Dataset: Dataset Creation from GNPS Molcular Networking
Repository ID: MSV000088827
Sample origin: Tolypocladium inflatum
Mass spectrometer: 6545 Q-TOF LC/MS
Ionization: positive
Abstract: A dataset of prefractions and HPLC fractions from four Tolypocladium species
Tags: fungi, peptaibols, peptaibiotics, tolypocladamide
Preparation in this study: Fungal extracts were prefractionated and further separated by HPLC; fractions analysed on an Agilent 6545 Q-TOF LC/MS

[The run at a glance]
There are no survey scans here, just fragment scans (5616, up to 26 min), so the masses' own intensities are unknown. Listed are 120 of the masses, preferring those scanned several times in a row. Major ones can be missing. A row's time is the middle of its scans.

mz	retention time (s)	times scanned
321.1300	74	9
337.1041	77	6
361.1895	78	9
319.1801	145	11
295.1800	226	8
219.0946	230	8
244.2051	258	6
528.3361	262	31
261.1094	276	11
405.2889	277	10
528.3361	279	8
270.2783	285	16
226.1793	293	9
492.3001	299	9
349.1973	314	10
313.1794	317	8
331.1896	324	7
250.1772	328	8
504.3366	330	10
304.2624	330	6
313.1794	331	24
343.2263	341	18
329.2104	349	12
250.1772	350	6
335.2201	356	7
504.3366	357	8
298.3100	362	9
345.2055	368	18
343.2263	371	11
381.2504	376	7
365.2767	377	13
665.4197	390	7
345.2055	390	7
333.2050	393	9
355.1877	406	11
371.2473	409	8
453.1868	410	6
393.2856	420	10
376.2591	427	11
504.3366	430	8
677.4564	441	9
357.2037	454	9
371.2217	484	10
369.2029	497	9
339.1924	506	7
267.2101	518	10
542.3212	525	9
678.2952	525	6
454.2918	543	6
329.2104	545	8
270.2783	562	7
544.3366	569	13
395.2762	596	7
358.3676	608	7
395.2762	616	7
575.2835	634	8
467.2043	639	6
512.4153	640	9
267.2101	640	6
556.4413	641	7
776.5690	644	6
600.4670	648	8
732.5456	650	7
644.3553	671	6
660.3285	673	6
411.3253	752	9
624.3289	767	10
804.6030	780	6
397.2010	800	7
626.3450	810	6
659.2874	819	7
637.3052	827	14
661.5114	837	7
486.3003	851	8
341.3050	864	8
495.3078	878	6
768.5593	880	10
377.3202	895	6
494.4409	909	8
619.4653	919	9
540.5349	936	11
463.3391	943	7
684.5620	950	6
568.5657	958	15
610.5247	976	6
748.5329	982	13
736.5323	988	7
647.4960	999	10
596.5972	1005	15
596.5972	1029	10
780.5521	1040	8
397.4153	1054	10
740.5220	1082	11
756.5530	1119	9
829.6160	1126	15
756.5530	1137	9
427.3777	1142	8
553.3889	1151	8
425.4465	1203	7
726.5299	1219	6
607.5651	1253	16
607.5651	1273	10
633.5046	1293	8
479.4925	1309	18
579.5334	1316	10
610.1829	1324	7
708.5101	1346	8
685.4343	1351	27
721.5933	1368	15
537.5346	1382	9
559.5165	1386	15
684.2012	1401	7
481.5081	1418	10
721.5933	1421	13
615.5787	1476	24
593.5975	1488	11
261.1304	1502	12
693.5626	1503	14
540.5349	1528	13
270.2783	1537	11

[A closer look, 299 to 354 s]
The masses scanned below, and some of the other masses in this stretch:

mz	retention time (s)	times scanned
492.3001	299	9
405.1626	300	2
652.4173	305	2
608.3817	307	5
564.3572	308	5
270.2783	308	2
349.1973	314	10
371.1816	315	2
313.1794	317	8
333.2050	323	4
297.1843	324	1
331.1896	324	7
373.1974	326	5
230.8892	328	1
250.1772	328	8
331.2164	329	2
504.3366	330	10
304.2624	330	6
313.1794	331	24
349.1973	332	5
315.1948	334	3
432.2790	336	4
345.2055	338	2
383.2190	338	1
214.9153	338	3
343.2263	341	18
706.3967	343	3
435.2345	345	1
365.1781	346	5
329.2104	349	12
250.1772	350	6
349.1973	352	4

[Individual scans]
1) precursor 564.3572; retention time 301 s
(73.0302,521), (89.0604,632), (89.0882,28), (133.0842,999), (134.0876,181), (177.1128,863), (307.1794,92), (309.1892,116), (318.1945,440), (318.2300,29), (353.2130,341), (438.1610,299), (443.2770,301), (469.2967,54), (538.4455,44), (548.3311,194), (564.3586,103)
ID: Tentative composition C24H54NO13+.

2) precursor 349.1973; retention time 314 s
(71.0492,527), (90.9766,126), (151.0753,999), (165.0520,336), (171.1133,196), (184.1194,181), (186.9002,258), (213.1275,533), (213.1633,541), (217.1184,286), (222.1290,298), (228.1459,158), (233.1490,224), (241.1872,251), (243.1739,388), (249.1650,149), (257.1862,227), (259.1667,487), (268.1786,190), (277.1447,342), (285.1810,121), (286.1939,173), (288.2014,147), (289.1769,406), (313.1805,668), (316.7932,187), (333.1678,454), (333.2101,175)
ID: Mass differences fit C2H4O2 to 289.1769, CH2O2 + H2O to 285.1810. Low-mass fragments fit 151.0753 C9H11O2+, 71.0492 C4H7O+. Formula: undetermined. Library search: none.

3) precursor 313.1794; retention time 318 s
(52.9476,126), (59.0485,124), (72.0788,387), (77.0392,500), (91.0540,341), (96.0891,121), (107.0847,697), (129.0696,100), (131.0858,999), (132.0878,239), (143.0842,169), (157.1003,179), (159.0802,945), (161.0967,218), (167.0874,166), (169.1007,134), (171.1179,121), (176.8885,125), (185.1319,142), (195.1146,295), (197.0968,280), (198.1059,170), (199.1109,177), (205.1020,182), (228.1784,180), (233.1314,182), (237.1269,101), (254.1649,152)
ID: Ion formula C20H25O3+; adduct and structure open. Confidence 0.98.
Chance of each structure for C20H24O3 [M+H]+:
- trenbolone acetate, CC(=O)OC1CCC2C3CCC4=CC(=O)CCC4=C3C=CC12C 24%
- not listed 76%
Peaks:
- 59.0485 C3H7O+
- 77.0392 C6H5+
- 91.0540 C7H7+
- 107.0847 C8H11+
- 129.0696 C10H9+ (C10H16O3 lost)
- 131.0858 C10H11+ (C10H14O3 lost)
- 157.1003 C12H13+ (C8H12O3 lost)
- 159.0802 C11H11O+ (C9H14O2 lost)
- 161.0967 C11H13O+ (C9H12O2 lost)
- 169.1007 C13H13+ (C7H12O3 lost)
- 185.1319 C14H17+ (C6H8O3 lost)
- 197.0968 C14H13O+ (C6H12O2 lost)
- 199.1109 C14H15O+ (C6H10O2 lost)
- 233.1314 C18H17+
- 237.1269 C17H17O+ (C3H8O2 lost)

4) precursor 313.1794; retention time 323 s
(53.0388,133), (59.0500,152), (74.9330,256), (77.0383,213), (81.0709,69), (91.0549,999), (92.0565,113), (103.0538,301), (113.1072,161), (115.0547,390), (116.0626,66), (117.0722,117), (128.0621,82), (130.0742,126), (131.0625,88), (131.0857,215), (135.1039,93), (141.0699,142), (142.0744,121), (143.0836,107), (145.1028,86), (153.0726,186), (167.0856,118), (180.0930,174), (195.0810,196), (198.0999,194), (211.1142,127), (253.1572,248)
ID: Ion formula C20H25O3+; adduct and structure open. Confidence 0.99.
Chance of each structure for C20H24O3 [M+H]+:
- trenbolone acetate, CC(=O)OC1CCC2C3CCC4=CC(=O)CCC4=C3C=CC12C 24%
- C#CC1(O)CCC2C3CCC4=CC(=O)C=CC4(O)C3CCC21C 3%
- not listed 73%
Peaks:
- 53.0388 C4H5+
- 59.0500 C3H7O+
- 77.0383 C6H5+
- 91.0549 C7H7+
- 103.0538 C8H7+
- 115.0547 C9H7+ (C11H18O3 lost)
- 131.0857 C10H11+ (C10H14O3 lost)
- 141.0699 C11H9+ (C9H16O3 lost)
- 167.0856 C13H11+ (C7H14O3 lost)
- 180.0930 C14H12+•
- 195.0810 C14H11O+ (C6H14O2 lost)

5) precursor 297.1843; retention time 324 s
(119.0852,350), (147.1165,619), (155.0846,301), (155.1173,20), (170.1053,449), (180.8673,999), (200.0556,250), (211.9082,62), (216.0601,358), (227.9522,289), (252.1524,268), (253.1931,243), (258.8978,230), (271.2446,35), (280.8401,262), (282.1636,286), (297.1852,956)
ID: Tentative composition C20H25O2+. Another ion of the same compound would help confirm this.

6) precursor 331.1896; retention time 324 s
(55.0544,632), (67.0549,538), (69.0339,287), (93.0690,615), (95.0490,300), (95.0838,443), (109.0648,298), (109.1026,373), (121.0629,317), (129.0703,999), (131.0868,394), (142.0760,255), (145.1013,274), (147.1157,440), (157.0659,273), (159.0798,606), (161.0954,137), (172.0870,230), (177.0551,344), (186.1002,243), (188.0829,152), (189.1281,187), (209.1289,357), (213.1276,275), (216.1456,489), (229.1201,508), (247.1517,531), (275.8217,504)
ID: Ion formula C20H27O4+; adduct and structure open. Confidence 0.93.
Peaks:
- 55.0544 C4H7+
- 67.0549 C5H7+
- 69.0339 C4H5O+
- 93.0690 C7H9+
- 95.0490 C6H7O+
- 109.0648 C7H9O+
- 129.0703 C10H9+
- 145.1013 C11H13+ (C9H14O4 lost)
- 147.1157 C11H15+ (C9H12O4 lost)
- 159.0798 C11H11O+ (C9H16O3 lost)
- 161.0954 C11H13O+ (C9H14O3 lost)
- 177.0551 C10H9O3+ (C10H18O lost)
- 188.0829 C12H12O2+•
- 189.1281 C13H17O+ (C7H10O3 lost)
- 213.1276 C15H17O+ (C5H10O3 lost)

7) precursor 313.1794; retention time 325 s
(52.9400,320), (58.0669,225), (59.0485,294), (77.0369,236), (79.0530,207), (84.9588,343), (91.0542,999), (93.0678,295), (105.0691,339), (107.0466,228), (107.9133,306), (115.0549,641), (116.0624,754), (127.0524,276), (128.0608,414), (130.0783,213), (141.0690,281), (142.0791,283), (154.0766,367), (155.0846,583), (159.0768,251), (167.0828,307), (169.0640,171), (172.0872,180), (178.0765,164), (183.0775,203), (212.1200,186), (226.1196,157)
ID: Ion formula C20H25O3+; adduct and structure open. Confidence 1.00.
Peaks:
- 59.0485 C3H7O+
- 91.0542 C7H7+
- 105.0691 C8H9+
- 115.0549 C9H7+ (C11H18O3 lost)
- 116.0624 C9H8+•
- 130.0783 C10H10+•
- 141.0690 C11H9+ (C9H16O3 lost)
- 154.0766 C12H10+•
- 155.0846 C12H11+ (C8H14O3 lost)
- 169.0640 C12H9O+ (C8H16O2 lost)
- 172.0872 C12H12O+•
- 178.0765 C14H10+•
- 212.1200 C15H16O+•

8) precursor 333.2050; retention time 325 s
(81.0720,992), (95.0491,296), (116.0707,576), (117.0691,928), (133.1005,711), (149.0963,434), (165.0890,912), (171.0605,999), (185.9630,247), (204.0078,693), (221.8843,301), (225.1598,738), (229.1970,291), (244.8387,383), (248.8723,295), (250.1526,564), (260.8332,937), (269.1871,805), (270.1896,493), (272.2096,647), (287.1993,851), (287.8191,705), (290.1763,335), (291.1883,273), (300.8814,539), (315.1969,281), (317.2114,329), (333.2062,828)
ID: Tentative composition C20H29O4+. A better scan would help confirm this. Much of the strong signal is not assigned to this ion.

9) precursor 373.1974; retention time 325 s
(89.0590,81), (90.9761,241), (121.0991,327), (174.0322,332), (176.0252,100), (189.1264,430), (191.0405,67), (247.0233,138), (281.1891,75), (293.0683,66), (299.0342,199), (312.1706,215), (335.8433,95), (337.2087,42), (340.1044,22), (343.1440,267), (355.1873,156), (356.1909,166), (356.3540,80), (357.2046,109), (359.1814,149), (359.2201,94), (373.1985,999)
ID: Tentative composition C20H30NaO5+. A better scan would help confirm this.

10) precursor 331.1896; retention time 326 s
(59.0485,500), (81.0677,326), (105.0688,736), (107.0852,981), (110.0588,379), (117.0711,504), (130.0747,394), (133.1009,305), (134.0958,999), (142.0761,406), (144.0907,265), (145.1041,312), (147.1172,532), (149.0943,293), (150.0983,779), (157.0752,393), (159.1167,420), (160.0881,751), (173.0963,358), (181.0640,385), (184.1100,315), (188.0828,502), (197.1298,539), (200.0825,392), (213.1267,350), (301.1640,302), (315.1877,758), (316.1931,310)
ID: Likely formula C20H26O4 ([M+H]+, ion C20H27O4+).

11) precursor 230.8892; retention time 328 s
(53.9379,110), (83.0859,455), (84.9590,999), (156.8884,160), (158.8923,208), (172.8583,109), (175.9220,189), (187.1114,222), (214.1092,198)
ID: Likely inorganic or metal-containing ion. Confidence 0.65.

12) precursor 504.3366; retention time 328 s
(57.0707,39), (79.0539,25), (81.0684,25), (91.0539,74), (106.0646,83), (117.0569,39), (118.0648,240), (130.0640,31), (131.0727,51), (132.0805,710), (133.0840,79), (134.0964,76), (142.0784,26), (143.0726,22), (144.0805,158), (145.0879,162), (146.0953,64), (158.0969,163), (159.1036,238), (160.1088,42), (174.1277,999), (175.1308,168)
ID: Low-mass fragments fit 174.1277 C12H16N+, 144.0805 C10H10N+, 134.0964 C9H12N+, 132.0805 C9H10N+, 118.0648 C8H8N+, 106.0646 C7H8N+, 91.0539 C7H7+. Formula: undetermined. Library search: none.

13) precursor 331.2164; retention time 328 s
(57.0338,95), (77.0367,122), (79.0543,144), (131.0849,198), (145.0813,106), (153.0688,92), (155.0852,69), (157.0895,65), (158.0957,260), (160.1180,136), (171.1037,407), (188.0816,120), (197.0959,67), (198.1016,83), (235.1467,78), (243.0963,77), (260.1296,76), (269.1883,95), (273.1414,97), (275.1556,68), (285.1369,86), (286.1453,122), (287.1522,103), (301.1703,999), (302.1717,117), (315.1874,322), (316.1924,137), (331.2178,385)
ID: Likely formula C23H26N2 ([M+H]+, ion C23H27N2+). Confidence 0.85.
Chance of each structure for C23H26N2 [M+H]+:
- Leucomalachite green, CN(C)c1ccc(C(c2ccccc2)c2ccc(N(C)C)cc2)cc1 11%
- not listed 89%
Peaks:
- 79.0543 C6H7+
- 131.0849 C10H11+
- 153.0688 C12H9+ (C11H18N2 lost)
- 155.0852 C12H11+ (C11H16N2 lost)
- 158.0957 C11H12N+ (C12H15N lost)
- 171.1037 C12H13N+•
- 301.1703 C21H21N2+ (C2H6 lost)
- 331.2178 C23H27N2+ precursor

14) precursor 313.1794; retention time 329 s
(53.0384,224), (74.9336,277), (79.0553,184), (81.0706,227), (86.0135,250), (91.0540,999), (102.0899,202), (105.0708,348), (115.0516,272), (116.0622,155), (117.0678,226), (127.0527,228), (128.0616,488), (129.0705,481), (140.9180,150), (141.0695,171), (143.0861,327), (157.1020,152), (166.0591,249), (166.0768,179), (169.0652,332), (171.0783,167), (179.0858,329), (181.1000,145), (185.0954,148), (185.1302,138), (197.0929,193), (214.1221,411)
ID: Ion formula C20H25O3+; adduct and structure open. Confidence 1.00.
Peaks:
- 53.0384 C4H5+
- 81.0706 C6H9+
- 91.0540 C7H7+
- 116.0622 C9H8+•
- 128.0616 C10H8+•
- 129.0705 C10H9+ (C10H16O3 lost)
- 141.0695 C11H9+ (C9H16O3 lost)
- 143.0861 C11H11+ (C9H14O3 lost)
- 157.1020 C12H13+ (C8H12O3 lost)
- 166.0768 C13H10+•
- 169.0652 C12H9O+ (C8H16O2 lost)
- 179.0858 C14H11+ (C6H14O3 lost)
- 181.1000 C14H13+ (C6H12O3 lost)
- 185.0954 C13H13O+ (C7H12O2 lost)

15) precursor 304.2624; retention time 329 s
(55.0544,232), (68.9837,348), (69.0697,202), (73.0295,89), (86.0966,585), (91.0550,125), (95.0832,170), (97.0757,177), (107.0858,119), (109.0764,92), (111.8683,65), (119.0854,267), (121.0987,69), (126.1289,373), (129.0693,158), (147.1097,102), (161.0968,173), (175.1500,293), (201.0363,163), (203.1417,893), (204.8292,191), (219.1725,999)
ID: Tentative composition C20H34NO+. A better scan would help confirm this.

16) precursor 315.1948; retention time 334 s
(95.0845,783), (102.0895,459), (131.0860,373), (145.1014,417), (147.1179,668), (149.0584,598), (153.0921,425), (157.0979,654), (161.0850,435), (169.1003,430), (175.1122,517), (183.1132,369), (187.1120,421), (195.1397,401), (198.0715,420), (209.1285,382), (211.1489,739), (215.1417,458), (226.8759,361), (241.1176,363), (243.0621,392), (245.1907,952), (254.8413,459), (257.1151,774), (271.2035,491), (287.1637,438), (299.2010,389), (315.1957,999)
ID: Ion formula C20H27O3+; adduct and structure open.

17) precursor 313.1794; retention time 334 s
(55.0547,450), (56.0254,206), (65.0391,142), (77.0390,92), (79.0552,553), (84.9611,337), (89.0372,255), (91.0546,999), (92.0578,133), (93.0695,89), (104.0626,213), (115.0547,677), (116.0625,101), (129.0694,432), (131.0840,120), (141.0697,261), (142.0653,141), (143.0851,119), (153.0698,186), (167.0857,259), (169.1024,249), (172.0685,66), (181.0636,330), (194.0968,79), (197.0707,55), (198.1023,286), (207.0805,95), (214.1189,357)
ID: Ion formula C20H25O3+; adduct and structure open. Confidence 0.99.
Peaks:
- 55.0547 C4H7+
- 65.0391 C5H5+
- 77.0390 C6H5+
- 91.0546 C7H7+
- 93.0695 C7H9+
- 104.0626 C8H8+•
- 115.0547 C9H7+ (C11H18O3 lost)
- 116.0625 C9H8+•
- 129.0694 C10H9+ (C10H16O3 lost)
- 141.0697 C11H9+ (C9H16O3 lost)
- 143.0851 C11H11+ (C9H14O3 lost)
- 153.0698 C12H9+ (C8H16O3 lost)
- 167.0857 C13H11+ (C7H14O3 lost)

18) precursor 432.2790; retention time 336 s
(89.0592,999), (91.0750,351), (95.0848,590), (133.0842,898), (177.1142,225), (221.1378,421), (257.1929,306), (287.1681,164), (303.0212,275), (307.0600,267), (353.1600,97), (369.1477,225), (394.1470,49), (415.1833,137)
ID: Tentative composition C18H42NO10+. This spectrum alone may not be enough to confirm it. Confidence 0.64.
Peaks:
- 89.0592 C4H9O2+
- 91.0750 C4H11O2+
- 95.0848 C7H11+
- 177.1142 C11H15NO+•
- 221.1378 C10H21O5+

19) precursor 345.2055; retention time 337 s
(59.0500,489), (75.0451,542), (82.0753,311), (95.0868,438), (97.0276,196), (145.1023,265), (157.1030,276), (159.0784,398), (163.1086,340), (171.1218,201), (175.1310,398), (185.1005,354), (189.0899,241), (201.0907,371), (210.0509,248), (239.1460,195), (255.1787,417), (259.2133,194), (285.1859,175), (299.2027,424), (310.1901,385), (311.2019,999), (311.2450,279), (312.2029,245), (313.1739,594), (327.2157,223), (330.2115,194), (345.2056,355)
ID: Tentative composition C21H29O4+.

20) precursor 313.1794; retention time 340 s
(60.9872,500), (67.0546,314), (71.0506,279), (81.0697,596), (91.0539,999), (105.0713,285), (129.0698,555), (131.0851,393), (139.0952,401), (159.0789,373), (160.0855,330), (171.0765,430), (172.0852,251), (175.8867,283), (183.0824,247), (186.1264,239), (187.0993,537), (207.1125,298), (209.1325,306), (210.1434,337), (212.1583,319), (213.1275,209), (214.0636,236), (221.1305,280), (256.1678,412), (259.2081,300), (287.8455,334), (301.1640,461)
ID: Likely formula C20H24O3 ([M+H]+, ion C20H25O3+). Much of the strong signal is not assigned to this ion.

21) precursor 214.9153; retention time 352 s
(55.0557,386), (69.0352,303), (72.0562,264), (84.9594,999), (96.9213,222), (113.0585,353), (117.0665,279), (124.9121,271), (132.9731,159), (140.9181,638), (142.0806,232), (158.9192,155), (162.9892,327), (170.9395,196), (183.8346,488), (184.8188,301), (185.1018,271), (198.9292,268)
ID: Likely inorganic or metal-containing ion. A better scan would help confirm this. Confidence 0.78.

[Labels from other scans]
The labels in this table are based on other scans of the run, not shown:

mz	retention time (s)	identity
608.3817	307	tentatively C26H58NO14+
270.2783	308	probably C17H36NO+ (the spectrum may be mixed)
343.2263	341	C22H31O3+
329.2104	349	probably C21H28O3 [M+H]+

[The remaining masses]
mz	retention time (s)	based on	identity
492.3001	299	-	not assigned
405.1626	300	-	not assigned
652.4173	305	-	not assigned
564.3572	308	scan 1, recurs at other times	tentatively C24H54NO13+ (perhaps background, or a peak's tail)
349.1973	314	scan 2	not assigned
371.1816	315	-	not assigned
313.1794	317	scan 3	C20H25O3+
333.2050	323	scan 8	tentatively C20H29O4+ (the spectrum may be mixed)
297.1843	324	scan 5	tentatively C20H25O2+
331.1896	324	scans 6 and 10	probably C20H26O4 [M+H]+
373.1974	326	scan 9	tentatively C20H30NaO5+
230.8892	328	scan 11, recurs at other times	probably an inorganic or metal-containing ion (perhaps background, or a peak's tail)
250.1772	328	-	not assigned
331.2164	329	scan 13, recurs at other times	probably C23H26N2 [M+H]+ (perhaps background, or a peak's tail)
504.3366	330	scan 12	not assigned
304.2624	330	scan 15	tentatively C20H34NO+
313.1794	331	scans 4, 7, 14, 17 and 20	probably C20H24O3 [M+H]+ (the spectrum may be mixed)
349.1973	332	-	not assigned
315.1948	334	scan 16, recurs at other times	probably C20H27O3+ (perhaps background, or a peak's tail)
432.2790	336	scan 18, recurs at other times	tentatively C18H42NO10+ (perhaps background, or a peak's tail)
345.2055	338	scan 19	tentatively C21H29O4+
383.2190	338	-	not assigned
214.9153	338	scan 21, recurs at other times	probably an inorganic or metal-containing ion (perhaps background, or a peak's tail)
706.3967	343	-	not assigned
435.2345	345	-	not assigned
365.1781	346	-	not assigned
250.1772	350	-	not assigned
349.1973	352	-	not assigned